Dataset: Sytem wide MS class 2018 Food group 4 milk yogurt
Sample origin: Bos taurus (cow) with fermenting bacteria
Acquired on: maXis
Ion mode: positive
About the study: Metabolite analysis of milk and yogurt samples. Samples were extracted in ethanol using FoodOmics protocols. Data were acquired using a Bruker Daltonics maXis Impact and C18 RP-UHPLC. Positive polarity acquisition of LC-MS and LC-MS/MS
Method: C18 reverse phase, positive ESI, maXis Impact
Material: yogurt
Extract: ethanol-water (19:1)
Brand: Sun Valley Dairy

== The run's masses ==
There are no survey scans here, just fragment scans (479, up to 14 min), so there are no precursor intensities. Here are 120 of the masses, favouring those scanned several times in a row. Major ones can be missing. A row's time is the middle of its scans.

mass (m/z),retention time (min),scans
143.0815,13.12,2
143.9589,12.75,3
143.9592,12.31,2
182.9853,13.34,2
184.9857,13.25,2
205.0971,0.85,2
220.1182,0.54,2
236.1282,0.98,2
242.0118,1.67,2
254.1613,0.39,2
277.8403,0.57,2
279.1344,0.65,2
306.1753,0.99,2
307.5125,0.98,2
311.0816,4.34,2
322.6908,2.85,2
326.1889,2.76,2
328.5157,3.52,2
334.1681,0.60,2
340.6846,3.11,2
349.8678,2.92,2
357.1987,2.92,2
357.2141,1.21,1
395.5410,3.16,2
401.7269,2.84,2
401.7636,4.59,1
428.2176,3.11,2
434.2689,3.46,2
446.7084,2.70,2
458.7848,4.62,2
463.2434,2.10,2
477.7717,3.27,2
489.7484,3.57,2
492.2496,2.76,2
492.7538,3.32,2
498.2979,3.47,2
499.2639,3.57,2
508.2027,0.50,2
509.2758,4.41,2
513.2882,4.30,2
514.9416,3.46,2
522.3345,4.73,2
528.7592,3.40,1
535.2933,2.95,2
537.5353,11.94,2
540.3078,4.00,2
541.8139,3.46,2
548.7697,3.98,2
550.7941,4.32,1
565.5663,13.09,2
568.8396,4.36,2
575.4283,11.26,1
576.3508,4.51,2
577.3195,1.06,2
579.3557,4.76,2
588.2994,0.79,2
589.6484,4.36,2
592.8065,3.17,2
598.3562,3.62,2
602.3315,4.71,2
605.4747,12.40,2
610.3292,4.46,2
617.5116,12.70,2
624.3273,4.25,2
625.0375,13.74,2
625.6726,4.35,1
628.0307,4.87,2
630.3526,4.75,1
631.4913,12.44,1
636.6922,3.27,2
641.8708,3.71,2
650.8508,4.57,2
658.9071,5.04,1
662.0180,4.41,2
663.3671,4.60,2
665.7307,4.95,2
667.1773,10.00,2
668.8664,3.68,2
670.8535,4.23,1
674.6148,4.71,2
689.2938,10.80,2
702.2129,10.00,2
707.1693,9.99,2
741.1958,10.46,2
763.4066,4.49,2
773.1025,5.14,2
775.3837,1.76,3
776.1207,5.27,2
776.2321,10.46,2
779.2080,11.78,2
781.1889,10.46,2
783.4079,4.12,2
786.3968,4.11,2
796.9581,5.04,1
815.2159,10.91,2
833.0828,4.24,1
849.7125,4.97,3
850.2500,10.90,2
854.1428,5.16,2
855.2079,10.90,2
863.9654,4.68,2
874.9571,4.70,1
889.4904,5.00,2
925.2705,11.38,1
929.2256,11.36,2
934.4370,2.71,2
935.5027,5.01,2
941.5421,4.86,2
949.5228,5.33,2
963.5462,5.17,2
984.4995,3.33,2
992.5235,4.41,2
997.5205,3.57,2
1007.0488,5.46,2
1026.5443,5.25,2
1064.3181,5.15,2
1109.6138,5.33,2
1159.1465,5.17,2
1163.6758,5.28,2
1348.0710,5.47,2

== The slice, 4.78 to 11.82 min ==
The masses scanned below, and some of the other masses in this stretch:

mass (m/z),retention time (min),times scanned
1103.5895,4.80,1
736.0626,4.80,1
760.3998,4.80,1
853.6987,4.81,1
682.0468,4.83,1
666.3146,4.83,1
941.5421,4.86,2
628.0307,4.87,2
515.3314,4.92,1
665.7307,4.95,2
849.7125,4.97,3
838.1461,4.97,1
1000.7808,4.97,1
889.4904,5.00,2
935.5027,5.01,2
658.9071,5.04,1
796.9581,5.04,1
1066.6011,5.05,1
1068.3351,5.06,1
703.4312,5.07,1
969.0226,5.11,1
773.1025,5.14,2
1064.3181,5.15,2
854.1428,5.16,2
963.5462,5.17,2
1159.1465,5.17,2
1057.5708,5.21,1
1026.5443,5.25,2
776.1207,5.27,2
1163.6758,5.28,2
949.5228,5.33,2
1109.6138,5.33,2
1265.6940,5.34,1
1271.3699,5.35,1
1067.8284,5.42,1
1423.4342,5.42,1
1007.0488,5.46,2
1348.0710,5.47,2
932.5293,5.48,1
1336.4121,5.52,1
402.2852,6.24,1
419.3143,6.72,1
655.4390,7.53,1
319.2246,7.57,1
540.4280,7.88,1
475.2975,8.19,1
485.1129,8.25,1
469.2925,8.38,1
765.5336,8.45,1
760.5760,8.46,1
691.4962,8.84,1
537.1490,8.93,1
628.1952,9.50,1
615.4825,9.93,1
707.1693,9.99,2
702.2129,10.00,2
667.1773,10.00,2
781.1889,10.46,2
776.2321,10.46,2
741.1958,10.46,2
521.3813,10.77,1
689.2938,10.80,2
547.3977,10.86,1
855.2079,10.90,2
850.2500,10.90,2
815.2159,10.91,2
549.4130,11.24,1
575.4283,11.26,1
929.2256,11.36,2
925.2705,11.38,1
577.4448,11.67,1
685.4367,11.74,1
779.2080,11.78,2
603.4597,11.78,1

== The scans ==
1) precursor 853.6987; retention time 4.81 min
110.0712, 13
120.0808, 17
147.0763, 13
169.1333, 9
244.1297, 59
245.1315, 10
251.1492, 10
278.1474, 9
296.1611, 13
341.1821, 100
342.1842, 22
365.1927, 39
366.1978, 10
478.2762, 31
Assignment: Low-mass fragments fit 147.0763 C5H11N2O3+, 120.0808 C8H10N+, 110.0712 C5H8N3+.

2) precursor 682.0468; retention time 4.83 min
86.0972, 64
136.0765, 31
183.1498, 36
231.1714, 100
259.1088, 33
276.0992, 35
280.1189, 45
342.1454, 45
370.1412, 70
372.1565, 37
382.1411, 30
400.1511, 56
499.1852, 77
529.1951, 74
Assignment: Low-mass fragments fit 136.0765 C8H10NO+, 86.0972 C5H12N+.

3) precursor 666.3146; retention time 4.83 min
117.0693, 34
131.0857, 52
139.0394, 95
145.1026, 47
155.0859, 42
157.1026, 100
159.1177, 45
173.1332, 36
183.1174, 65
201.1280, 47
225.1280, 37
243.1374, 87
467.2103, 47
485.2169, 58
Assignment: [M+H]+ of C33H47NO13; best candidate, uncertain: Natamycin, CC1CC=CC=CC=CC=CC(OC2OC(C)C(O)C(N)C2O)CC2OC(O)(CC(O)CC3OC3C=CC(=O)O1)CC(O)C2C(=O)O. (p = 0.52).
Ranked candidates for C33H47NO13 [M+H]+: 52% Natamycin, CC1CC=CC=CC=CC=CC(OC2OC(C)C(O)C(N)C2O)CC2OC(O)(CC(O)CC3OC3C=CC(=O)O1)CC(O)C2C(=O)O; 23% CC1CC=CC=CC=CC=CC(OC2OC(C)C(O)C(N)C2O)CC(O)C(C(=O)O)C(O)CC(=O)CC(O)CC2OC2C=CC(=O)O1; 13% CC1CC=CC=CC=CC=CC(OC2OC(C)C(N)C(O)C2O)CC2OC(O)(CC(O)CC3OC3C=CC(=O)O1)CC(O)C2C(=O)O; 12% none of these
Annotated peaks: 485.2169 = C27H33O8+; 243.1374 = C16H19O2+; 225.1280 = C16H17O+; 201.1280 = C14H17O+; 183.1174 = C14H15+; 173.1332 = C13H17+; 159.1177 = C12H15+; 155.0859 = C12H11+; 139.0394 = C7H7O3+; 131.0857 = C10H11+; 117.0693 = C9H9+

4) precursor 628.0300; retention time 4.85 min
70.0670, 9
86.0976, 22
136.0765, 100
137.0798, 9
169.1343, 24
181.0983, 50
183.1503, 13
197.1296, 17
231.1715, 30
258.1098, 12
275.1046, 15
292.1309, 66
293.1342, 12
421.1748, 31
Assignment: Low-mass fragments fit 169.1343 C9H17N2O+, 136.0765 C8H10NO+.

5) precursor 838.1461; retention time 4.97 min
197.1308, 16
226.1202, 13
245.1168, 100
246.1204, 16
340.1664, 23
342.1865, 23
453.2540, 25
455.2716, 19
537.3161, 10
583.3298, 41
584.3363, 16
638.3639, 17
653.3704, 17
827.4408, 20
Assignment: No confident match or formula.

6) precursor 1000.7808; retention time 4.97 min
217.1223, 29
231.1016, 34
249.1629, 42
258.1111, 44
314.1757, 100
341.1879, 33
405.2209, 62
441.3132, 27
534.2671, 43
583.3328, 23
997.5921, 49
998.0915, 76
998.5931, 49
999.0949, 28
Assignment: Unknown.

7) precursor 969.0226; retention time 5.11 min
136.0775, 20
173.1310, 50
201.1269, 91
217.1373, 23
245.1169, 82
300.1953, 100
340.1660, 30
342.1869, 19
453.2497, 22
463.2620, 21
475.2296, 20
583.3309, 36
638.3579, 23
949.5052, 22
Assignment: Unknown.

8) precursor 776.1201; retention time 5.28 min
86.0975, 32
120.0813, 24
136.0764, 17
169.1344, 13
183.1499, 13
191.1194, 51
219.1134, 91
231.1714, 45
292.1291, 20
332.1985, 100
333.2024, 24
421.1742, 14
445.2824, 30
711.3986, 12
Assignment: Low-mass fragments fit 169.1344 C9H17N2O+, 136.0764 C8H10NO+, 120.0813 C8H10N+.

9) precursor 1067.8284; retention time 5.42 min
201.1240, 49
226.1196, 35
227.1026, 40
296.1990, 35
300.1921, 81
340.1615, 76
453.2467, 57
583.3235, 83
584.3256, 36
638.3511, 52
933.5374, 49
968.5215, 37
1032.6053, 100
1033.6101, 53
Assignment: Not annotated.

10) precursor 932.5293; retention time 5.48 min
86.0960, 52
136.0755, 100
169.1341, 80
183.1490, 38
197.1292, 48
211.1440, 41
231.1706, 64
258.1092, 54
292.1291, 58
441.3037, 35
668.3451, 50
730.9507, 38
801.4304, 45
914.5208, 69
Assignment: Neutral losses: H2O to 914.5208. Low-mass fragments fit 169.1341 C9H17N2O+, 86.0960 C5H12N+.

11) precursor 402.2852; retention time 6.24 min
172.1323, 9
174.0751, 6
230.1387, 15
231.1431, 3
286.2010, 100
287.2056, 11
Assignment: [M+H]+ of C21H39NO6; best candidate, uncertain: butyl 3-[bis(3-butoxy-3-oxopropyl)amino]propanoate, CCCCOC(=O)CCN(CCC(=O)OCCCC)CCC(=O)OCCCC. (p = 0.54).
Ranked candidates for C21H39NO6 [M+H]+: 54% butyl 3-[bis(3-butoxy-3-oxopropyl)amino]propanoate, CCCCOC(=O)CCN(CCC(=O)OCCCC)CCC(=O)OCCCC; 9% CC(C)COC(=O)CCN(CCC(=O)OCC(C)C)CCC(=O)OCC(C)C; 37% none of these
Annotated peaks: 286.2010 = C15H28NO4+; 230.1387 = C11H20NO4+

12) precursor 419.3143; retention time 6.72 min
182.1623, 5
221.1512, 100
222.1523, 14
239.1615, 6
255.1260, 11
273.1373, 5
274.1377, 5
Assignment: Composition C24H44NaO4+; not identified further. (p = 0.97).
Annotated peaks: 239.1615 = C12H24NaO3+; 221.1512 = C12H22NaO2+

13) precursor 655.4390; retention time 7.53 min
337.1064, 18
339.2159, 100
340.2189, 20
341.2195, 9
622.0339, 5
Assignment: Best ion formula, uncertain: C34H64NaO10+. This ion alone may not settle the call. (p = 0.53)

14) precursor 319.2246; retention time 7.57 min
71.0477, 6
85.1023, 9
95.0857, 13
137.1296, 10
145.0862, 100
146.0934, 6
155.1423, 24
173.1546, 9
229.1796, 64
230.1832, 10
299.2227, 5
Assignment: Ranked ion formulas (unconfirmed): C18H32NaO3+ 0.12. Low-mass fragments fit 173.1546 C10H21O2+, 145.0862 C7H13O3+, 95.0857 C7H11+.

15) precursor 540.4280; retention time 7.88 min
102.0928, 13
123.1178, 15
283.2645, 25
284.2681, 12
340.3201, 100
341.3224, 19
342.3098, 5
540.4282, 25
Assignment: Composition C31H58NO6+; not identified further.

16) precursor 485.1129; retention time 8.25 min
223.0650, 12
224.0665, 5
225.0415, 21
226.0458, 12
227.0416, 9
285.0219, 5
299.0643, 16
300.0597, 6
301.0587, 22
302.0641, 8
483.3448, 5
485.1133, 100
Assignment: Likely siloxane background ion. (p = 0.80)

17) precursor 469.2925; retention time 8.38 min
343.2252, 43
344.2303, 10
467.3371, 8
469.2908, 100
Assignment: C27H42NaO5+; most likely C27H42O5 as [M+Na]+. No structure assigned. (p = 0.75).
Annotated peaks: 469.2908 = C27H42NaO5+ precursor; 343.2252 = C20H32NaO3+

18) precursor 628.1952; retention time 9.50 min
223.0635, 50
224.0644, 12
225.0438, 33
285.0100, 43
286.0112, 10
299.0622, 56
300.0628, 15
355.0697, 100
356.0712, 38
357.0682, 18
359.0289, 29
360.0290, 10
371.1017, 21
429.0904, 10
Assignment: Likely siloxane background ion. (p = 0.95)

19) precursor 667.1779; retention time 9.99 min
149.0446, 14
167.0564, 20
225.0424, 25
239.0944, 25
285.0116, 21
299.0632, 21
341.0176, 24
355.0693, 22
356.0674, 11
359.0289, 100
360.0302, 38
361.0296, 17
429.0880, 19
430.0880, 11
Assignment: Likely siloxane background ion. (p = 0.95)

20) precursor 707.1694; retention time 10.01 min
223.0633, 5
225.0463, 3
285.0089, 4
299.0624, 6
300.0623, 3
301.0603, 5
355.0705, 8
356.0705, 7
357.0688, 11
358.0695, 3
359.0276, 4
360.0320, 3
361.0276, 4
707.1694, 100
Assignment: Likely siloxane background ion. A better scan would help confirm this. (p = 0.93)

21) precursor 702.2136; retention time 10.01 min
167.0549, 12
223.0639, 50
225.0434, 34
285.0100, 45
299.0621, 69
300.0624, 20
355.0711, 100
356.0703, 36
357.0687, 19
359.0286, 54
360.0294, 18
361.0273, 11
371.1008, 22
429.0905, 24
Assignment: Likely siloxane background ion. (p = 0.95)

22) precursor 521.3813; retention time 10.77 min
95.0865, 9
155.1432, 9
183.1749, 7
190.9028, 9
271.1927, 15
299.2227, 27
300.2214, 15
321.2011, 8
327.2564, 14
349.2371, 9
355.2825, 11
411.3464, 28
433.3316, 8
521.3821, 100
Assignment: C29H54NaO6+; most likely C29H54O6 as [M+Na]+. No structure assigned. (p = 0.94).
Annotated peaks: 521.3821 = C29H54NaO6+ precursor; 355.2825 = C19H40NaO4+; 349.2371 = C19H34NaO4+; 299.2227 = C17H31O4+; 183.1749 = C12H23O+; 155.1432 = C10H19O+; 95.0865 = C7H11+

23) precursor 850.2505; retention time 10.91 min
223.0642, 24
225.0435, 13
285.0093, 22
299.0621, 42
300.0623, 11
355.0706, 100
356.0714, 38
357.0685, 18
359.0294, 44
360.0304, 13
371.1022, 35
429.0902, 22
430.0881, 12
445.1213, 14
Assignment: Likely siloxane background ion. (p = 0.95)

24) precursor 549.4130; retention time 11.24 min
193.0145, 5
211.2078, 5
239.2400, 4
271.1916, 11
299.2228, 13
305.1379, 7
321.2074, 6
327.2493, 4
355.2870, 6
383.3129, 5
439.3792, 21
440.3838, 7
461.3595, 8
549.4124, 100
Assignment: Best ion formula, uncertain: C31H58NaO6+.
Annotated peaks: 549.4124 = C31H58NaO6+ precursor; 461.3595 = C27H50NaO4+; 439.3792 = C27H51O4+; 383.3129 = C21H44NaO4+; 299.2228 = C17H31O4+; 271.1916 = C15H27O4+

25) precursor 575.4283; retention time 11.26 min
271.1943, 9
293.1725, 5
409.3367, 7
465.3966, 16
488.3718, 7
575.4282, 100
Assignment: Best ion formula, uncertain: C33H60NaO6+.

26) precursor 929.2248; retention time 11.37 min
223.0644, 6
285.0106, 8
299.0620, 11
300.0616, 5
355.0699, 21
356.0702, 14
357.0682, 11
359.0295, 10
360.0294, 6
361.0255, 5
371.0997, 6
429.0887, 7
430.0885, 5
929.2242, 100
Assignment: Likely siloxane background ion. (p = 0.95)

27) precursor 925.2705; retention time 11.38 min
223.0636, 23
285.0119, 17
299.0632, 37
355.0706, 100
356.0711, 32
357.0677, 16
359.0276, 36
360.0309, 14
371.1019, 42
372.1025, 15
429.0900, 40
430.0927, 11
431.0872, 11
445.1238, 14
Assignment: Likely siloxane background ion. (p = 0.95)

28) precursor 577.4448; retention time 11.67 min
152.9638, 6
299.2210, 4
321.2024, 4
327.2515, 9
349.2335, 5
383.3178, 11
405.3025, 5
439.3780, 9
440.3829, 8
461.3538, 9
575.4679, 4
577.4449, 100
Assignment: Composition C33H62NaO6+; not identified further. A better scan would help confirm this.

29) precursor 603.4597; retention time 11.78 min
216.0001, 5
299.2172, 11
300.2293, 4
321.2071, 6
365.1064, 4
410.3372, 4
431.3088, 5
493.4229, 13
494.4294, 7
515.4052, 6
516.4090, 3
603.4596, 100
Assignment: Best ion formula, uncertain: C35H64NaO6+.
Annotated peaks: 603.4596 = C35H64NaO6+ precursor; 493.4229 = C29H58NaO4+; 321.2071 = C19H29O4+

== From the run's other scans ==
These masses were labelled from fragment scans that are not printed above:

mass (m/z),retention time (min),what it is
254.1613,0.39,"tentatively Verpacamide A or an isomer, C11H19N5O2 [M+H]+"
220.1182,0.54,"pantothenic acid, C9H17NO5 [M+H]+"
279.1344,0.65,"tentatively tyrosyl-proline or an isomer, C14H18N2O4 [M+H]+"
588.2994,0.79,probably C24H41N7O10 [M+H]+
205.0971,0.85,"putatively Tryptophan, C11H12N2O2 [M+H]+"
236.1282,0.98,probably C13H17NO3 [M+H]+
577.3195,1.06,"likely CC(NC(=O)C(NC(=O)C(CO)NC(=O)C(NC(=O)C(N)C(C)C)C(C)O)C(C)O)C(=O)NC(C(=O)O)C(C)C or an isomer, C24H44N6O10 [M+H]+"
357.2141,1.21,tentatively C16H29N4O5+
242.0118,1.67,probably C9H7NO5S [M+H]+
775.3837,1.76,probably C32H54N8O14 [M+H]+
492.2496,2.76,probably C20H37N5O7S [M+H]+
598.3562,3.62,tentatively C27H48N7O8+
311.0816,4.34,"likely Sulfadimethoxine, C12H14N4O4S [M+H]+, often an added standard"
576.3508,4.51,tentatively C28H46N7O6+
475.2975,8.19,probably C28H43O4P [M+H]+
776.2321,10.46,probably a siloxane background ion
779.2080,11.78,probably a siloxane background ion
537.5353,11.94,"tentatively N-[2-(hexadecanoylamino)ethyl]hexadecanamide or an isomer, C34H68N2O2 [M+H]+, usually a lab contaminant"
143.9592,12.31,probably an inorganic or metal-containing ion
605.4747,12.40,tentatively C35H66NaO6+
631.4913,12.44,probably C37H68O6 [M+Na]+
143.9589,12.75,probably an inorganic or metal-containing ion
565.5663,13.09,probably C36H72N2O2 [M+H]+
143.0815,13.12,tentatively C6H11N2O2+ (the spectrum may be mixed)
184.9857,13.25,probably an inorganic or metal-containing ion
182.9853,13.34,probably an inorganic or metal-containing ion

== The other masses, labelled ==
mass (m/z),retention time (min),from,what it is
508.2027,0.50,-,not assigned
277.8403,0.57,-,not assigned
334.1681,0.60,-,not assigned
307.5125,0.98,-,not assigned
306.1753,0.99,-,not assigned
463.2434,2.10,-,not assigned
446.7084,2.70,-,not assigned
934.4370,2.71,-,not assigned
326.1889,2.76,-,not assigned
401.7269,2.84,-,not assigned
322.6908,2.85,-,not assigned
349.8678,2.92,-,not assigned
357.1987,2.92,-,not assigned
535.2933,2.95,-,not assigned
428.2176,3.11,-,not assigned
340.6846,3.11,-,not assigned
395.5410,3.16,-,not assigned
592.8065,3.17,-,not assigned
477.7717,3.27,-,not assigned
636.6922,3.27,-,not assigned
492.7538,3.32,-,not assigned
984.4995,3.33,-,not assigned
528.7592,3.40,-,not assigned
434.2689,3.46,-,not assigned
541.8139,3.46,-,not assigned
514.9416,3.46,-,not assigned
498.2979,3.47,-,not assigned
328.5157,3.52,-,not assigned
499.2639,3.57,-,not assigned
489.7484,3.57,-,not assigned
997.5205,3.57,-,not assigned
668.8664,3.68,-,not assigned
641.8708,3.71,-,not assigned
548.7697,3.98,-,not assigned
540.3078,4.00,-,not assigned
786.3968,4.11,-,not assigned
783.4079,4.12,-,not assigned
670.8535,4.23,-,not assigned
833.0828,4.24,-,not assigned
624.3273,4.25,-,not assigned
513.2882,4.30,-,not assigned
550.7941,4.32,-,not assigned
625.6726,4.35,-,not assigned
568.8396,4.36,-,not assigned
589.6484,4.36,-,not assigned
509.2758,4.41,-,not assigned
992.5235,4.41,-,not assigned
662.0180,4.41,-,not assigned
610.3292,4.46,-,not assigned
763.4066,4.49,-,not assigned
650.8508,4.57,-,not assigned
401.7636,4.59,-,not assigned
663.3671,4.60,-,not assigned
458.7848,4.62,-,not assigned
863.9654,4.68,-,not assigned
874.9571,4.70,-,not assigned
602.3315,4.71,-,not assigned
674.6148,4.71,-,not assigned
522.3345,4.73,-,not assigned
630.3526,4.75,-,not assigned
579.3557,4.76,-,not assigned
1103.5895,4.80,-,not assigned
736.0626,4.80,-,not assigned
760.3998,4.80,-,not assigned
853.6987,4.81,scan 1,not assigned
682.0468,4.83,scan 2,not assigned
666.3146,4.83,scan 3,"tentatively Natamycin, C33H47NO13 [M+H]+"
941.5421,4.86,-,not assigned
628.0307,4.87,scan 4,not assigned
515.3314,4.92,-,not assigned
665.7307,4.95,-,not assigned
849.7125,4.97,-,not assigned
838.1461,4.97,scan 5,not assigned
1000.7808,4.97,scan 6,not assigned
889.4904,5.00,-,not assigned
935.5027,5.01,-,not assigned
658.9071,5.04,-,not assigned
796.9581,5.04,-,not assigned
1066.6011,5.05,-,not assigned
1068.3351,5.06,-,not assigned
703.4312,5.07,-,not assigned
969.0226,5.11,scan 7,not assigned
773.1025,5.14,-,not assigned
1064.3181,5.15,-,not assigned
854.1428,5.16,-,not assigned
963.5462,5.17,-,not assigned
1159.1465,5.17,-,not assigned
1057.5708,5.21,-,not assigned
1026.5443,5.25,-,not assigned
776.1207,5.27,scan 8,not assigned
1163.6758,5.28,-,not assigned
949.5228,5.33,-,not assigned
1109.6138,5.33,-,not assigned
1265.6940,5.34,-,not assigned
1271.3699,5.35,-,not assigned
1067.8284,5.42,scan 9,not assigned
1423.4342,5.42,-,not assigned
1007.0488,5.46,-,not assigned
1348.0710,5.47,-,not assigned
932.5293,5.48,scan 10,not assigned
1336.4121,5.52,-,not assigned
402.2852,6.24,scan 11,"tentatively butyl 3-[bis(3-butoxy-3-oxopropyl)amino]propanoate, C21H39NO6 [M+H]+, usually a lab contaminant"
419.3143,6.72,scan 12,C24H44NaO4+
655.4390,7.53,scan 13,tentatively C34H64NaO10+
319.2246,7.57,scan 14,not assigned
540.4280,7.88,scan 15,probably C31H58NO6+
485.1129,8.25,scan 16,probably a siloxane background ion
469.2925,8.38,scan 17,probably C27H42O5 [M+Na]+
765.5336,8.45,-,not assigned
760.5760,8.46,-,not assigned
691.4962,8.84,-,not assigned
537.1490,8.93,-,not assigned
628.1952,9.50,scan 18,probably a siloxane background ion
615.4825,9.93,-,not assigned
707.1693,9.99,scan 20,probably a siloxane background ion
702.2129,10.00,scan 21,probably a siloxane background ion
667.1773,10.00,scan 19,probably a siloxane background ion
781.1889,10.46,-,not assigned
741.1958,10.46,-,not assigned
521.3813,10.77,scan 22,probably C29H54O6 [M+Na]+
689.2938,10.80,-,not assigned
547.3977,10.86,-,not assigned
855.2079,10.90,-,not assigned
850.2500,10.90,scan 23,probably a siloxane background ion
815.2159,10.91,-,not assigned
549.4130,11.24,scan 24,tentatively C31H58NaO6+
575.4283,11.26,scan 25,tentatively C33H60NaO6+
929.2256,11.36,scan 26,probably a siloxane background ion
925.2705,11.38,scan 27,probably a siloxane background ion
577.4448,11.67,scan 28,probably C33H62NaO6+
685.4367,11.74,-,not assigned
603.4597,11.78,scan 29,tentatively C35H64NaO6+
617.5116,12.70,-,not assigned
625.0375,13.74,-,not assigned